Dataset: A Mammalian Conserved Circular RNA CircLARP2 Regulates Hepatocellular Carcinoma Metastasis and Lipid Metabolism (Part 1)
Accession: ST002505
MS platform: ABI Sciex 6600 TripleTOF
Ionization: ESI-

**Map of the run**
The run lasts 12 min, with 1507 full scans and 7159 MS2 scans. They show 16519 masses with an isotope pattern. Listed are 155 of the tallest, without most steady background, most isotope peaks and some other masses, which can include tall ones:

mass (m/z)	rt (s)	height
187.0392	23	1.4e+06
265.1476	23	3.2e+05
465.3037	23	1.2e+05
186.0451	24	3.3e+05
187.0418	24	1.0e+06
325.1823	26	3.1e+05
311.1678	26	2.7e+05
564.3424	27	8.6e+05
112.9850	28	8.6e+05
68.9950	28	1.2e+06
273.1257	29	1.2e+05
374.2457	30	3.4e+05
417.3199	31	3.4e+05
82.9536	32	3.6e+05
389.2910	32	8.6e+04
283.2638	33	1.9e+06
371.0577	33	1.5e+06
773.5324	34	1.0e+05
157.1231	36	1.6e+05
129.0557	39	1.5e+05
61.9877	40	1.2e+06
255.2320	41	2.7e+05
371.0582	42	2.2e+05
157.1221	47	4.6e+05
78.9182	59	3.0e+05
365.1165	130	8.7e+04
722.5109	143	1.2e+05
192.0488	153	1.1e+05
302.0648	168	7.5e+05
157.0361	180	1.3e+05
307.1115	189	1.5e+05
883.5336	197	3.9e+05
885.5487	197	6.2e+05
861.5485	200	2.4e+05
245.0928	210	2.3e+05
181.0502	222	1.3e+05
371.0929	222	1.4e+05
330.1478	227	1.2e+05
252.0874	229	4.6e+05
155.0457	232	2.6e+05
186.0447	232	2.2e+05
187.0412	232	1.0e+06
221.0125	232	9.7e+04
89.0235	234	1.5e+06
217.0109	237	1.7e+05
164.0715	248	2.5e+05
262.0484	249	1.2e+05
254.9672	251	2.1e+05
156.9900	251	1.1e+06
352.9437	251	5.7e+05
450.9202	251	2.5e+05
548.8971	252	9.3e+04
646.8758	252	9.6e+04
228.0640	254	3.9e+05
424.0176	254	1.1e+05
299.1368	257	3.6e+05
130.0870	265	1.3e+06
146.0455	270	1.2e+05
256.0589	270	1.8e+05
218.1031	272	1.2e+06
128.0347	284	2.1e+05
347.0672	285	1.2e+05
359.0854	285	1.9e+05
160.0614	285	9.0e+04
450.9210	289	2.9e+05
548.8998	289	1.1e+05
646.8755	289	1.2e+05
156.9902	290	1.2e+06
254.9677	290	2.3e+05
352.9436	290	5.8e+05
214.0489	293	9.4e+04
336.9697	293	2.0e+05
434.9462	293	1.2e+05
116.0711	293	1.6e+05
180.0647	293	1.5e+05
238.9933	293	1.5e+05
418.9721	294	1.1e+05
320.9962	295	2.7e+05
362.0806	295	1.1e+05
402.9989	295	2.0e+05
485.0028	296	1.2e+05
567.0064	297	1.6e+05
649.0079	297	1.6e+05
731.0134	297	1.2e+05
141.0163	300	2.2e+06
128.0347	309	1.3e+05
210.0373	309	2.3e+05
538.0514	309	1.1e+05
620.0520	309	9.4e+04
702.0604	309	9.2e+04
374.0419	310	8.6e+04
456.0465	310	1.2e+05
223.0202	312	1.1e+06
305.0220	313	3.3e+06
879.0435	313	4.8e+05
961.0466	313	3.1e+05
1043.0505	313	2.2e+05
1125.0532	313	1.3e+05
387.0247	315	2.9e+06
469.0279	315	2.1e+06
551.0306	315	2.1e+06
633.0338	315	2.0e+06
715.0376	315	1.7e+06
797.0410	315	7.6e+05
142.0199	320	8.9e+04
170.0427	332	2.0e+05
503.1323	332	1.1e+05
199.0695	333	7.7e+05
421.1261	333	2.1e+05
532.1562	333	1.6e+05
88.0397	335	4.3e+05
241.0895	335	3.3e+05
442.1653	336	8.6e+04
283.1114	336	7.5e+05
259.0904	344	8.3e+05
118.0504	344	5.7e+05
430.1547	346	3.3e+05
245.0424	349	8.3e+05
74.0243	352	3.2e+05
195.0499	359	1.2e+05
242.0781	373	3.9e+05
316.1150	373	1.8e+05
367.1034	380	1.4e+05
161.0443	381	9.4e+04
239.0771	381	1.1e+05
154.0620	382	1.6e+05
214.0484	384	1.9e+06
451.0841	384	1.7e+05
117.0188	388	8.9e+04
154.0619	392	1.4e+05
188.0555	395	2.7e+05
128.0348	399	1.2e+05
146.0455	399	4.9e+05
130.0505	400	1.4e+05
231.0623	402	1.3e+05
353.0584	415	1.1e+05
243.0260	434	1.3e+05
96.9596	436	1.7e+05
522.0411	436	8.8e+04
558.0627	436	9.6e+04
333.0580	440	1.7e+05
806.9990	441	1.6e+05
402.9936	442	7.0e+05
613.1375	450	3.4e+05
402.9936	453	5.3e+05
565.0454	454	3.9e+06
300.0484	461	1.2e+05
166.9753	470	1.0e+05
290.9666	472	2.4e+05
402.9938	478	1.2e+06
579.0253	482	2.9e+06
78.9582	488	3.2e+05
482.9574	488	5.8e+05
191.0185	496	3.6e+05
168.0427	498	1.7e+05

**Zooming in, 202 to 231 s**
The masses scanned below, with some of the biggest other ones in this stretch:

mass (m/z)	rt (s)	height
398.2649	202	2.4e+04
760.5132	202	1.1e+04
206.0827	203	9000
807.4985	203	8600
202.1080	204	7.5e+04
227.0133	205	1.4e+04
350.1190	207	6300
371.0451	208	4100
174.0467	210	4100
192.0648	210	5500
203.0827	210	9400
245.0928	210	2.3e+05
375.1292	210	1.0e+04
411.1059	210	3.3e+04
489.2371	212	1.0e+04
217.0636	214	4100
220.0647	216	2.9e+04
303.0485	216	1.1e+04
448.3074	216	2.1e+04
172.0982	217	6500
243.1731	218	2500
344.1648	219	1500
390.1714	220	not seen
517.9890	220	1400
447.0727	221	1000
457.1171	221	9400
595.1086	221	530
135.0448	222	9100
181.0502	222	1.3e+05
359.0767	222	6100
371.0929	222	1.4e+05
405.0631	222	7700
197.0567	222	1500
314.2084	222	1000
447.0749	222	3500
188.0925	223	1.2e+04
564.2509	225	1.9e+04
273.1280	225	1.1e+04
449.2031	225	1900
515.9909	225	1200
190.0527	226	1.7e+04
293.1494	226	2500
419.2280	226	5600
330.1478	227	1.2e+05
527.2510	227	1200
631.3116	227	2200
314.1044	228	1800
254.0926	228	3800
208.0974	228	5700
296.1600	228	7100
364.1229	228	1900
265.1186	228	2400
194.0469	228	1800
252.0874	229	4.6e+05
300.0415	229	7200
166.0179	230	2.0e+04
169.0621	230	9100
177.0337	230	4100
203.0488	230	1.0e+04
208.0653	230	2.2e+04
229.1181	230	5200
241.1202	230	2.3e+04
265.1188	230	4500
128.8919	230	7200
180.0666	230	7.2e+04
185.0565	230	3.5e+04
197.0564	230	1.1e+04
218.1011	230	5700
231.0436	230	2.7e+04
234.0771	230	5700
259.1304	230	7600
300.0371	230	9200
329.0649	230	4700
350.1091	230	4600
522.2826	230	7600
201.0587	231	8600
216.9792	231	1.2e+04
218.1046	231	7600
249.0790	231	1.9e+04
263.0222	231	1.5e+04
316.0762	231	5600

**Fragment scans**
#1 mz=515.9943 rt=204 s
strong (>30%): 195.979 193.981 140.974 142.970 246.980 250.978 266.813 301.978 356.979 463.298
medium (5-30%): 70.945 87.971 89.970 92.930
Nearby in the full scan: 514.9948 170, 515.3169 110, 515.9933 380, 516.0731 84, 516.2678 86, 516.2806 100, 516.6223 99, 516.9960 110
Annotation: Reads as inorganic or metal-containing ion. The spectrum may be mixed.

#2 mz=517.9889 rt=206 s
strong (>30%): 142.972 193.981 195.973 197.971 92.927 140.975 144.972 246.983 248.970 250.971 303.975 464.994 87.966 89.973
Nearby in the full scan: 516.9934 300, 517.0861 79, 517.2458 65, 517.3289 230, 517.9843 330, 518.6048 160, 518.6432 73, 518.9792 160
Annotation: Reads as inorganic or metal-containing ion. The spectrum may be mixed.

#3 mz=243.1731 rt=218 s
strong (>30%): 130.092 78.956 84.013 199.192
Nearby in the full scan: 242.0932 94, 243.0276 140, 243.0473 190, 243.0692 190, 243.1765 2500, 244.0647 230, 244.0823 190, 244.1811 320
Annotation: Tentative composition C12H23N2O3-. This scan alone may not settle the call. Some main peaks are unassigned, so the spectrum may be mixed.

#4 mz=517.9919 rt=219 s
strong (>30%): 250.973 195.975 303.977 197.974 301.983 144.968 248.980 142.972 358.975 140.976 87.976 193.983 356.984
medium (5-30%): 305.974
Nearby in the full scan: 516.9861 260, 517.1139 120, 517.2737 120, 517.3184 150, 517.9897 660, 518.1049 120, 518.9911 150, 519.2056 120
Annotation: Reads as inorganic or metal-containing ion. The spectrum may be mixed.

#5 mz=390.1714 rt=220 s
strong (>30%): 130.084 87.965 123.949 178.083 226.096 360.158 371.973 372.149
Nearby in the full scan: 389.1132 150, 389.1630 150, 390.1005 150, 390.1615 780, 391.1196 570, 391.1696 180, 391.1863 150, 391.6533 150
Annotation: Tentative composition C16H28N3O6S-. Another ion of the same compound would help confirm this.

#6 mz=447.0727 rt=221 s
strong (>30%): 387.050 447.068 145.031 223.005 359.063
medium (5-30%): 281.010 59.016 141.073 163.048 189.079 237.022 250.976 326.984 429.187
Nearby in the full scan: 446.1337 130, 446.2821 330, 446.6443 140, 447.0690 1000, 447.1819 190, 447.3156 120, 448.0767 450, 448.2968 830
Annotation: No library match. No formula scored well. Losses from the precursor: C2H4O2 to 387.050. The spectrum may be mixed.

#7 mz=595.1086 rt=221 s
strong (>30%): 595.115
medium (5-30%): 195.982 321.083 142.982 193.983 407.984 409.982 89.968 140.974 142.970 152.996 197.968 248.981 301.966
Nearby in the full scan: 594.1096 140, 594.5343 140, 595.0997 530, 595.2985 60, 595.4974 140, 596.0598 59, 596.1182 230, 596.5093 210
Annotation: Reads as inorganic or metal-containing ion.

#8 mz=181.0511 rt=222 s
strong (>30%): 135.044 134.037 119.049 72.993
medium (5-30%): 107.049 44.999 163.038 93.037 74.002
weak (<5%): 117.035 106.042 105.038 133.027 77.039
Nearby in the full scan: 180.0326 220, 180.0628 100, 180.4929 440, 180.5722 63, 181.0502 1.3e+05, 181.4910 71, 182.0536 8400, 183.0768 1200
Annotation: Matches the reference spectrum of Hydroxyphenyllactic acid. Formula C9H10O4, ion [M-H]-, structure O=C(O)C(O)Cc1ccc(O)cc1. (Phenylpropanoids and polyketides > Phenylpropanoic acids).
Peak formulas, by exact mass:
- 135.044: C8H7O2-
- 119.049: C8H7O-
- 117.035: C8H5O-
- 107.049: C7H7O-
- 77.039: C6H5-
- 72.993: C2HO3-

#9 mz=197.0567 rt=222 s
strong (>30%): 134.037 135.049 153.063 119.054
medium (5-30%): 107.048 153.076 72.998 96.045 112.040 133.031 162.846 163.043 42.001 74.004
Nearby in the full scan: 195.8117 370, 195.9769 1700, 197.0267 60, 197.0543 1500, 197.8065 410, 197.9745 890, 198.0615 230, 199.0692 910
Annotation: Tentative composition C8H9N2O4-. This scan alone may not settle the call.

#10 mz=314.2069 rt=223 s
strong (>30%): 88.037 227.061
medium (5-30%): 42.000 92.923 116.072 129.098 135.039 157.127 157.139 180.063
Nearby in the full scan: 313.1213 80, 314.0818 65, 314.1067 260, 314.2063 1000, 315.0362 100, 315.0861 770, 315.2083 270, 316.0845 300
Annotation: Ion formula C15H28N3O4-; adduct and structure open. This scan alone may not settle the call. Some main peaks are unassigned, so the spectrum may be mixed.

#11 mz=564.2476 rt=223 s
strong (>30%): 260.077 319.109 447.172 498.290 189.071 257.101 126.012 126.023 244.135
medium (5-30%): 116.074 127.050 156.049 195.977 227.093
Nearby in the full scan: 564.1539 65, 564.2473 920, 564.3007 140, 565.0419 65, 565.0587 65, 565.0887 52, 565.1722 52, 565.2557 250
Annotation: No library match. Tentative formulas, best first: C25H42NO11S-, score 0.15.

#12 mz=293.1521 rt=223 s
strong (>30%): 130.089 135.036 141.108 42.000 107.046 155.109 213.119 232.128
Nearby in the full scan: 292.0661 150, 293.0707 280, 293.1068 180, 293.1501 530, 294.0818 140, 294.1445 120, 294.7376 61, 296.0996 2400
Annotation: Tentative composition C15H21N2O4-. This scan alone may not settle the call. Some main peaks are unassigned, so the spectrum may be mixed.

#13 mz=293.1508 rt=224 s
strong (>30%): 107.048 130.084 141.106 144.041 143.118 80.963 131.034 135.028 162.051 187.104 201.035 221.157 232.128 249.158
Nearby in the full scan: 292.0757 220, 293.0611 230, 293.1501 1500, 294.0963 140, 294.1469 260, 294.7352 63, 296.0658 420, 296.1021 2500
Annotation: Tentative composition C15H21N2O4-. Some main peaks are unassigned, so the spectrum may be mixed.

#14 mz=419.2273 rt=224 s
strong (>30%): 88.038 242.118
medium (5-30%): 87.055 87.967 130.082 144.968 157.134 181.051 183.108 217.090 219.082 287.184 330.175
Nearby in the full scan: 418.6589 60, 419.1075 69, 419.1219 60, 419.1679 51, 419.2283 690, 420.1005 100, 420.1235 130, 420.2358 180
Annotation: Ion C21H31N4O5-, likely [M-H]- of C21H32N4O5; structure open. Likely class: Polypeptides.
Chance of each structure for C21H32N4O5 [M-H]-:
- 0.12 CC(C)CC(NC(=O)C(Cc1ccccc1)NC(=O)C(C)N)C(=O)NC(C)C(=O)O (in silico)
- 0.05 CCC(C)C(NC(=O)C(Cc1ccccc1)NC(=O)C(C)N)C(=O)NC(C)C(=O)O (in silico)
- 0.83 none of these
Peak formulas, by exact mass:
- 242.118: C15H16NO2-
- 219.082: C16H11O-
- 183.108: C4H15N4O4-
- 157.134: C8H17N2O-
- 87.055: C3H7N2O-

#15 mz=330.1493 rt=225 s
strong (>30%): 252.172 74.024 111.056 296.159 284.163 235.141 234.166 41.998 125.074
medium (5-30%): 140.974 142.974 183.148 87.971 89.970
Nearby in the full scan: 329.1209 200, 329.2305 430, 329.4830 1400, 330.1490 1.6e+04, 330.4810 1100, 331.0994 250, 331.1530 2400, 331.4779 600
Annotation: Ion C14H24N3O4S-, likely [M-H]- of C14H25N3O4S; structure open.
Peak formulas, by exact mass:
- 296.159: C14H22N3O4-
- 284.163: C13H22N3O4-
- 252.172: C13H22N3O2-
- 183.148: C10H19N2O-
- 140.974: C4HN2O2S-
- 111.056: C5H7N2O-
- 74.024: C2H4NO2-
- 41.998: CNO-

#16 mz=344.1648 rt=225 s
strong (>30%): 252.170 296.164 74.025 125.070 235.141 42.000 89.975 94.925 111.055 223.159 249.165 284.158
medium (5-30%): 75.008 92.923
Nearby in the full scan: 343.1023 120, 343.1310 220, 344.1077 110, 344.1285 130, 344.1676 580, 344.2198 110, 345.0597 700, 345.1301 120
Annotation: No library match. Tentative formulas, best first: C15H26N3O4S-, score 0.13. Small ions: 75.008 C2H3O3-, 74.025 C2H4NO2-.

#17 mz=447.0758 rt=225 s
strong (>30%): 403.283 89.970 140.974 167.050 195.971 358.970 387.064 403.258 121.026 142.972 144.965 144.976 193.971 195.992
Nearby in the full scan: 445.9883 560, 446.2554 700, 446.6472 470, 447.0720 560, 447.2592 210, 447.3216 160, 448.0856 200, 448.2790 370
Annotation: Reads as inorganic or metal-containing ion. The spectrum may be mixed.

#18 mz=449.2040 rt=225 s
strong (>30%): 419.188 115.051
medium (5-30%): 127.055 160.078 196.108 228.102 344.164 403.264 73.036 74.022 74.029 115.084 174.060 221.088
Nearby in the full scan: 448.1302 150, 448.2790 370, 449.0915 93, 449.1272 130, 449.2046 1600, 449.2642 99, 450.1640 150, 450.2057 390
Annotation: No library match. Tentative formulas, best first: C21H29N4O7-, score 0.12. Small ions: 127.055 C10H7-.

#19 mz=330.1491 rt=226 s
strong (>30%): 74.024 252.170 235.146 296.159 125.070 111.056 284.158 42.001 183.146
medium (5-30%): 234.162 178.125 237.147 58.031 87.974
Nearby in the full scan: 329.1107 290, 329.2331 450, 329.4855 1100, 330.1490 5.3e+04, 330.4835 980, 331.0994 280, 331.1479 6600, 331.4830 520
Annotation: Ion C14H24N3O4S-, likely [M-H]- of C14H25N3O4S; structure open.
Peak formulas, by exact mass:
- 296.159: C14H22N3O4-
- 284.158: C13H22N3O4-
- 252.170: C13H22N3O2-
- 178.125: C8H20NOS-
- 125.070: C6H9N2O-
- 111.056: C5H7N2O-
- 74.024: C2H4NO2-

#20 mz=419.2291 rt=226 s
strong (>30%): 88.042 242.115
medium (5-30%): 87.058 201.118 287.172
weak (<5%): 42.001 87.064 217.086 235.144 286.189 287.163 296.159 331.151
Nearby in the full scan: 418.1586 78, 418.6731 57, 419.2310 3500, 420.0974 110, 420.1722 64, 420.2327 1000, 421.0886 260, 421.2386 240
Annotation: Ion C21H31N4O5-, likely [M-H]- of C21H32N4O5; structure open. Some main peaks are unassigned, so the spectrum may be mixed.

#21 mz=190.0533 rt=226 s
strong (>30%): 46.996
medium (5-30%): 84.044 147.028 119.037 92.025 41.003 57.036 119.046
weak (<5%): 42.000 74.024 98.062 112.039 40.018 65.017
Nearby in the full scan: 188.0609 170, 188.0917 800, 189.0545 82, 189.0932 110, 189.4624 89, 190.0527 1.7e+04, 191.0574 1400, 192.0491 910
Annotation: [M-H]- of C7H13NO3S; best candidate, uncertain: N-acetyl-dl-methionine, CSCCC(NC(C)=O)C(=O)O. Likely class: Carboxylic acids and derivatives.
Chance of each structure for C7H13NO3S [M-H]-:
- 0.66 N-acetyl-dl-methionine, CSCCC(NC(C)=O)C(=O)O
- 0.34 none of these
Peak formulas, by exact mass:
- 84.044: C4H6NO-
- 57.036: C3H5O-
- 46.996: CH3S-
- 41.003: C2HO-

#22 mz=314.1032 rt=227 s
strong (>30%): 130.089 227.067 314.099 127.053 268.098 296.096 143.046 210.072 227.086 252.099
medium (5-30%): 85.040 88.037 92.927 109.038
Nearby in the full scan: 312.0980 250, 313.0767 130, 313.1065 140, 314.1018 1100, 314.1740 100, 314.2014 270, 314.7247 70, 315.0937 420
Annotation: Tentative composition C17H16NO5-. This scan alone may not settle the call.

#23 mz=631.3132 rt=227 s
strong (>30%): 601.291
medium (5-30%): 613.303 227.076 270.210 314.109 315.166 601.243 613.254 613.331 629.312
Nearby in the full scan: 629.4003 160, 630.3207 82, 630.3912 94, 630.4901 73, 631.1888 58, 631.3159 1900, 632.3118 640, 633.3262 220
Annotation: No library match. Tentative formulas, best first: C35H43N4O7-, score 0.20. Losses from the precursor: H2O to 613.303.

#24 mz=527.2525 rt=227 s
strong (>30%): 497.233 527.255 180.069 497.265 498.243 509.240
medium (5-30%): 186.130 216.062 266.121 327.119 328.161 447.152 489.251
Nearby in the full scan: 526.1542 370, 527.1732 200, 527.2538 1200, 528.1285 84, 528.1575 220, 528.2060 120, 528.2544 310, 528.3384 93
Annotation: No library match. Tentative formulas, best first: C24H39N4O7S-, score 0.14. Losses from the precursor: H2O to 509.240.

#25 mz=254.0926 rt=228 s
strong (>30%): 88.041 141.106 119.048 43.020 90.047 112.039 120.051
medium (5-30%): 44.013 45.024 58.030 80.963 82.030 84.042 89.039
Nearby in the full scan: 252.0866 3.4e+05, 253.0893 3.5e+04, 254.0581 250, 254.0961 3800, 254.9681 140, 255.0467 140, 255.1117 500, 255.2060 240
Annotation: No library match. Tentative formulas, best first: C14H12N3O2-, score 0.64. If right, neutral C14H13N3O2, [M-H]-. Under C14H12N3O2-: peaks explained: 112.039 C5H6NO2-, 89.039 C7H5-, 88.041 C3H6NO2-, 82.030 C4H4NO-, 58.030 C2H4NO-, 44.013 CH2NO-, 43.020 C2H3O-.

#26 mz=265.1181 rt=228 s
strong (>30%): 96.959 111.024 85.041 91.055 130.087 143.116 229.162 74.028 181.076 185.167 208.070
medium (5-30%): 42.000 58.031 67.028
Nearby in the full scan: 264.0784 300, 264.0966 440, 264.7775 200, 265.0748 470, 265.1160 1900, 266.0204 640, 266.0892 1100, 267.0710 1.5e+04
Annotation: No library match. No formula scored well. Small ions: 91.055 C7H7-, 85.041 C3H5N2O-.

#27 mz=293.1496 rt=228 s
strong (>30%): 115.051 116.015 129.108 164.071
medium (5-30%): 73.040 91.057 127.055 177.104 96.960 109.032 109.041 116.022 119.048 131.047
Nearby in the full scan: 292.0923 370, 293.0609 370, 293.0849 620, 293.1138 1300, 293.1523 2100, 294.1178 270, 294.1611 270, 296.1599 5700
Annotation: Likely H-Tyr-Leu-OH, CC(C)CC(NC(=O)C(N)Cc1ccc(O)cc1)C(=O)O or a close isomer (C15H22N2O4, [M-H]-). Likely class: Carboxylic acids and derivatives. This scan alone may not settle the call. The spectrum may be mixed.
Chance of each structure for C15H22N2O4 [M-H]-:
- 0.49 H-Tyr-Leu-OH, CC(C)CC(NC(=O)C(N)Cc1ccc(O)cc1)C(=O)O
- 0.30 H-Tyr-Ile-OH, CCC(C)C(NC(=O)C(N)Cc1ccc(O)cc1)C(=O)O
- 0.21 none of these
Peak formulas, by exact mass:
- 177.104: C10H13N2O-
- 164.071: C9H10NO2-
- 131.047: C4H7N2O3-
- 127.055: C10H7-
- 115.051: C4H7N2O2-
- 109.041: C5H5N2O-
- 73.040: C2H5N2O-

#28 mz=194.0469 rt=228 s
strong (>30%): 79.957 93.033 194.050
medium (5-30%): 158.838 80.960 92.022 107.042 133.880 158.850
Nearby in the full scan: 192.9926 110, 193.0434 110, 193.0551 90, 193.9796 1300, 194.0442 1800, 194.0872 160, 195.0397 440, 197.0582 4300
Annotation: Ion formula C6H12NO4S-; adduct and structure open.
Peak formulas, by exact mass:
- 194.050: precursor
- 93.033: C6H5O-

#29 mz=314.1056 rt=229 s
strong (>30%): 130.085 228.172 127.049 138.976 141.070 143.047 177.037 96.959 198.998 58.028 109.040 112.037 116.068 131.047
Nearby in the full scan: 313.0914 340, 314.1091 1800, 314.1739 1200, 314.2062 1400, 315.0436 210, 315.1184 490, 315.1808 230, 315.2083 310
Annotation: Tentative composition C17H16NO5-. This scan alone may not settle the call. Some main peaks are unassigned, so the spectrum may be mixed.

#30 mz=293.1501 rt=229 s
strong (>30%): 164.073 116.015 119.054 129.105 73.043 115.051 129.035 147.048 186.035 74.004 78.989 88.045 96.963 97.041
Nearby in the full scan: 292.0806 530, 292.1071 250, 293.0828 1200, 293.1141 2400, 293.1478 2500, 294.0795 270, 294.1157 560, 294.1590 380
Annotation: Tentative composition C15H21N2O4-. This scan alone may not settle the call. Some main peaks are unassigned, so the spectrum may be mixed. The spectrum may be mixed.

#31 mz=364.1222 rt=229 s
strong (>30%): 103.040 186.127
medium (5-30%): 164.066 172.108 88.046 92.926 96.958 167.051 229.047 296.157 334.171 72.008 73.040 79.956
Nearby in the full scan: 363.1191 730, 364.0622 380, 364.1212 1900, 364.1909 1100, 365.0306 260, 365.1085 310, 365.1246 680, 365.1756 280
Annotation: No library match. No formula scored well. Small ions: 103.040 C4H7O3-, 73.040 C2H5N2O-, 72.008 C2H2NO2-.

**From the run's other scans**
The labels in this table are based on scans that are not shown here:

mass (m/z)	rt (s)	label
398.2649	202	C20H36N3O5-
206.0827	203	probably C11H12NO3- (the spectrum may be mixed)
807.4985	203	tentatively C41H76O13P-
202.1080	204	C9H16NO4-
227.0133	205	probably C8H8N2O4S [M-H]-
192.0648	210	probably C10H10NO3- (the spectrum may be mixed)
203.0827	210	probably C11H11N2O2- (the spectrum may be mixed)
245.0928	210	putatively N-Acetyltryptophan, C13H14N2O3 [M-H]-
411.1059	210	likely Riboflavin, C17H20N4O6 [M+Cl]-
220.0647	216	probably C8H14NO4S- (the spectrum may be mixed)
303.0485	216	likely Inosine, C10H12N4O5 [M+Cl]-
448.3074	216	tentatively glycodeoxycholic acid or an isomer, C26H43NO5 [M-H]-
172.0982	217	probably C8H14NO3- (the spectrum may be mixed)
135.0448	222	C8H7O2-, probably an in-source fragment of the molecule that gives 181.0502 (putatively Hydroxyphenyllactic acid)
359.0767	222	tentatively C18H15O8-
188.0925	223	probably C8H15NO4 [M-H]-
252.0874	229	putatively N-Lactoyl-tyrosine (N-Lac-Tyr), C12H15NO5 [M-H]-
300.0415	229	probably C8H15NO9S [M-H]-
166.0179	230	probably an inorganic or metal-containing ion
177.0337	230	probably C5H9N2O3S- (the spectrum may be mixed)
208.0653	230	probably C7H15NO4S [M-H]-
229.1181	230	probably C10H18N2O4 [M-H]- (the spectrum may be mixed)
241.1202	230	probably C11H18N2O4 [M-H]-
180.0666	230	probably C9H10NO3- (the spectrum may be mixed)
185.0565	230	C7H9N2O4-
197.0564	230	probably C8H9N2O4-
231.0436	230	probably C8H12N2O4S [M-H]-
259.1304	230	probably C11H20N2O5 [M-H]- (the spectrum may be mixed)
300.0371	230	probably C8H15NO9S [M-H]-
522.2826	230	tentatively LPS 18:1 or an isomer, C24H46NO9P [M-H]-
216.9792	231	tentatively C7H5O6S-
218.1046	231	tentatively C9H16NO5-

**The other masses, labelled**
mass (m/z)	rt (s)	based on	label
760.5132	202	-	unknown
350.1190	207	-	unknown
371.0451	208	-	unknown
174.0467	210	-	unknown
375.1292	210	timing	probably [M-H]- of the molecule that gives 411.1059 (likely Riboflavin)
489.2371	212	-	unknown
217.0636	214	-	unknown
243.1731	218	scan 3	tentatively C12H23N2O3- (the spectrum may be mixed)
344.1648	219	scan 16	unknown
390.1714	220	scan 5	tentatively C16H28N3O6S- (not in the survey scan, so doubtful)
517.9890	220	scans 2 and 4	probably an inorganic or metal-containing ion
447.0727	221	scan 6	unknown
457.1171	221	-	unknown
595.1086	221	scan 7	probably an inorganic or metal-containing ion
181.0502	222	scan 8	putatively Hydroxyphenyllactic acid, C9H10O4 [M-H]-
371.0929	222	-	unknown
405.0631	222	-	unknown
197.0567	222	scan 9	tentatively C8H9N2O4-
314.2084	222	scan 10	probably C15H28N3O4- (the spectrum may be mixed)
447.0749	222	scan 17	probably an inorganic or metal-containing ion
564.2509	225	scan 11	unknown
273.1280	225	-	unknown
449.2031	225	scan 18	unknown
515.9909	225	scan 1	probably an inorganic or metal-containing ion
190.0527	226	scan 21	tentatively N-acetyl-dl-methionine, C7H13NO3S [M-H]-
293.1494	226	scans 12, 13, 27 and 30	likely H-Tyr-Leu-OH or an isomer, C15H22N2O4 [M-H]- (the spectrum may be mixed)
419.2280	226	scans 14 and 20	probably C21H32N4O5 [M-H]-
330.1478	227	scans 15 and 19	probably C14H25N3O4S [M-H]-
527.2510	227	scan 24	unknown
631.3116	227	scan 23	unknown
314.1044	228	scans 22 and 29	tentatively C17H16NO5-
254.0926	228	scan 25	unknown
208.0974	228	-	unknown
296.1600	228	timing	probably an in-source fragment of the molecule that gives 330.1478 (C14H25N3O4S)
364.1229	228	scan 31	unknown
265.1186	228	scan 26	unknown
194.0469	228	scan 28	C6H12NO4S-
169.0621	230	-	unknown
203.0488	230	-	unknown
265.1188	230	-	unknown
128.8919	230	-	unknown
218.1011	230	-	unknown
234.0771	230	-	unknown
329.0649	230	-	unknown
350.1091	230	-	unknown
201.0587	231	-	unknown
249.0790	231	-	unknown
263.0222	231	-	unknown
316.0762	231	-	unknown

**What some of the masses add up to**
- At 210 s, 2 masses probably come from one molecule, likely Riboflavin (C17H20N4O6): 411.1059 [M+Cl]- and 375.1292 [M-H]-.
- At 222 s, 2 masses probably come from one molecule, putatively Hydroxyphenyllactic acid (C9H10O4): 181.0502 [M-H]- and 135.0448 fragment.
- At 227 s, 2 masses probably come from one molecule, C14H25N3O4S: 330.1478 [M-H]- and 296.1600 fragment.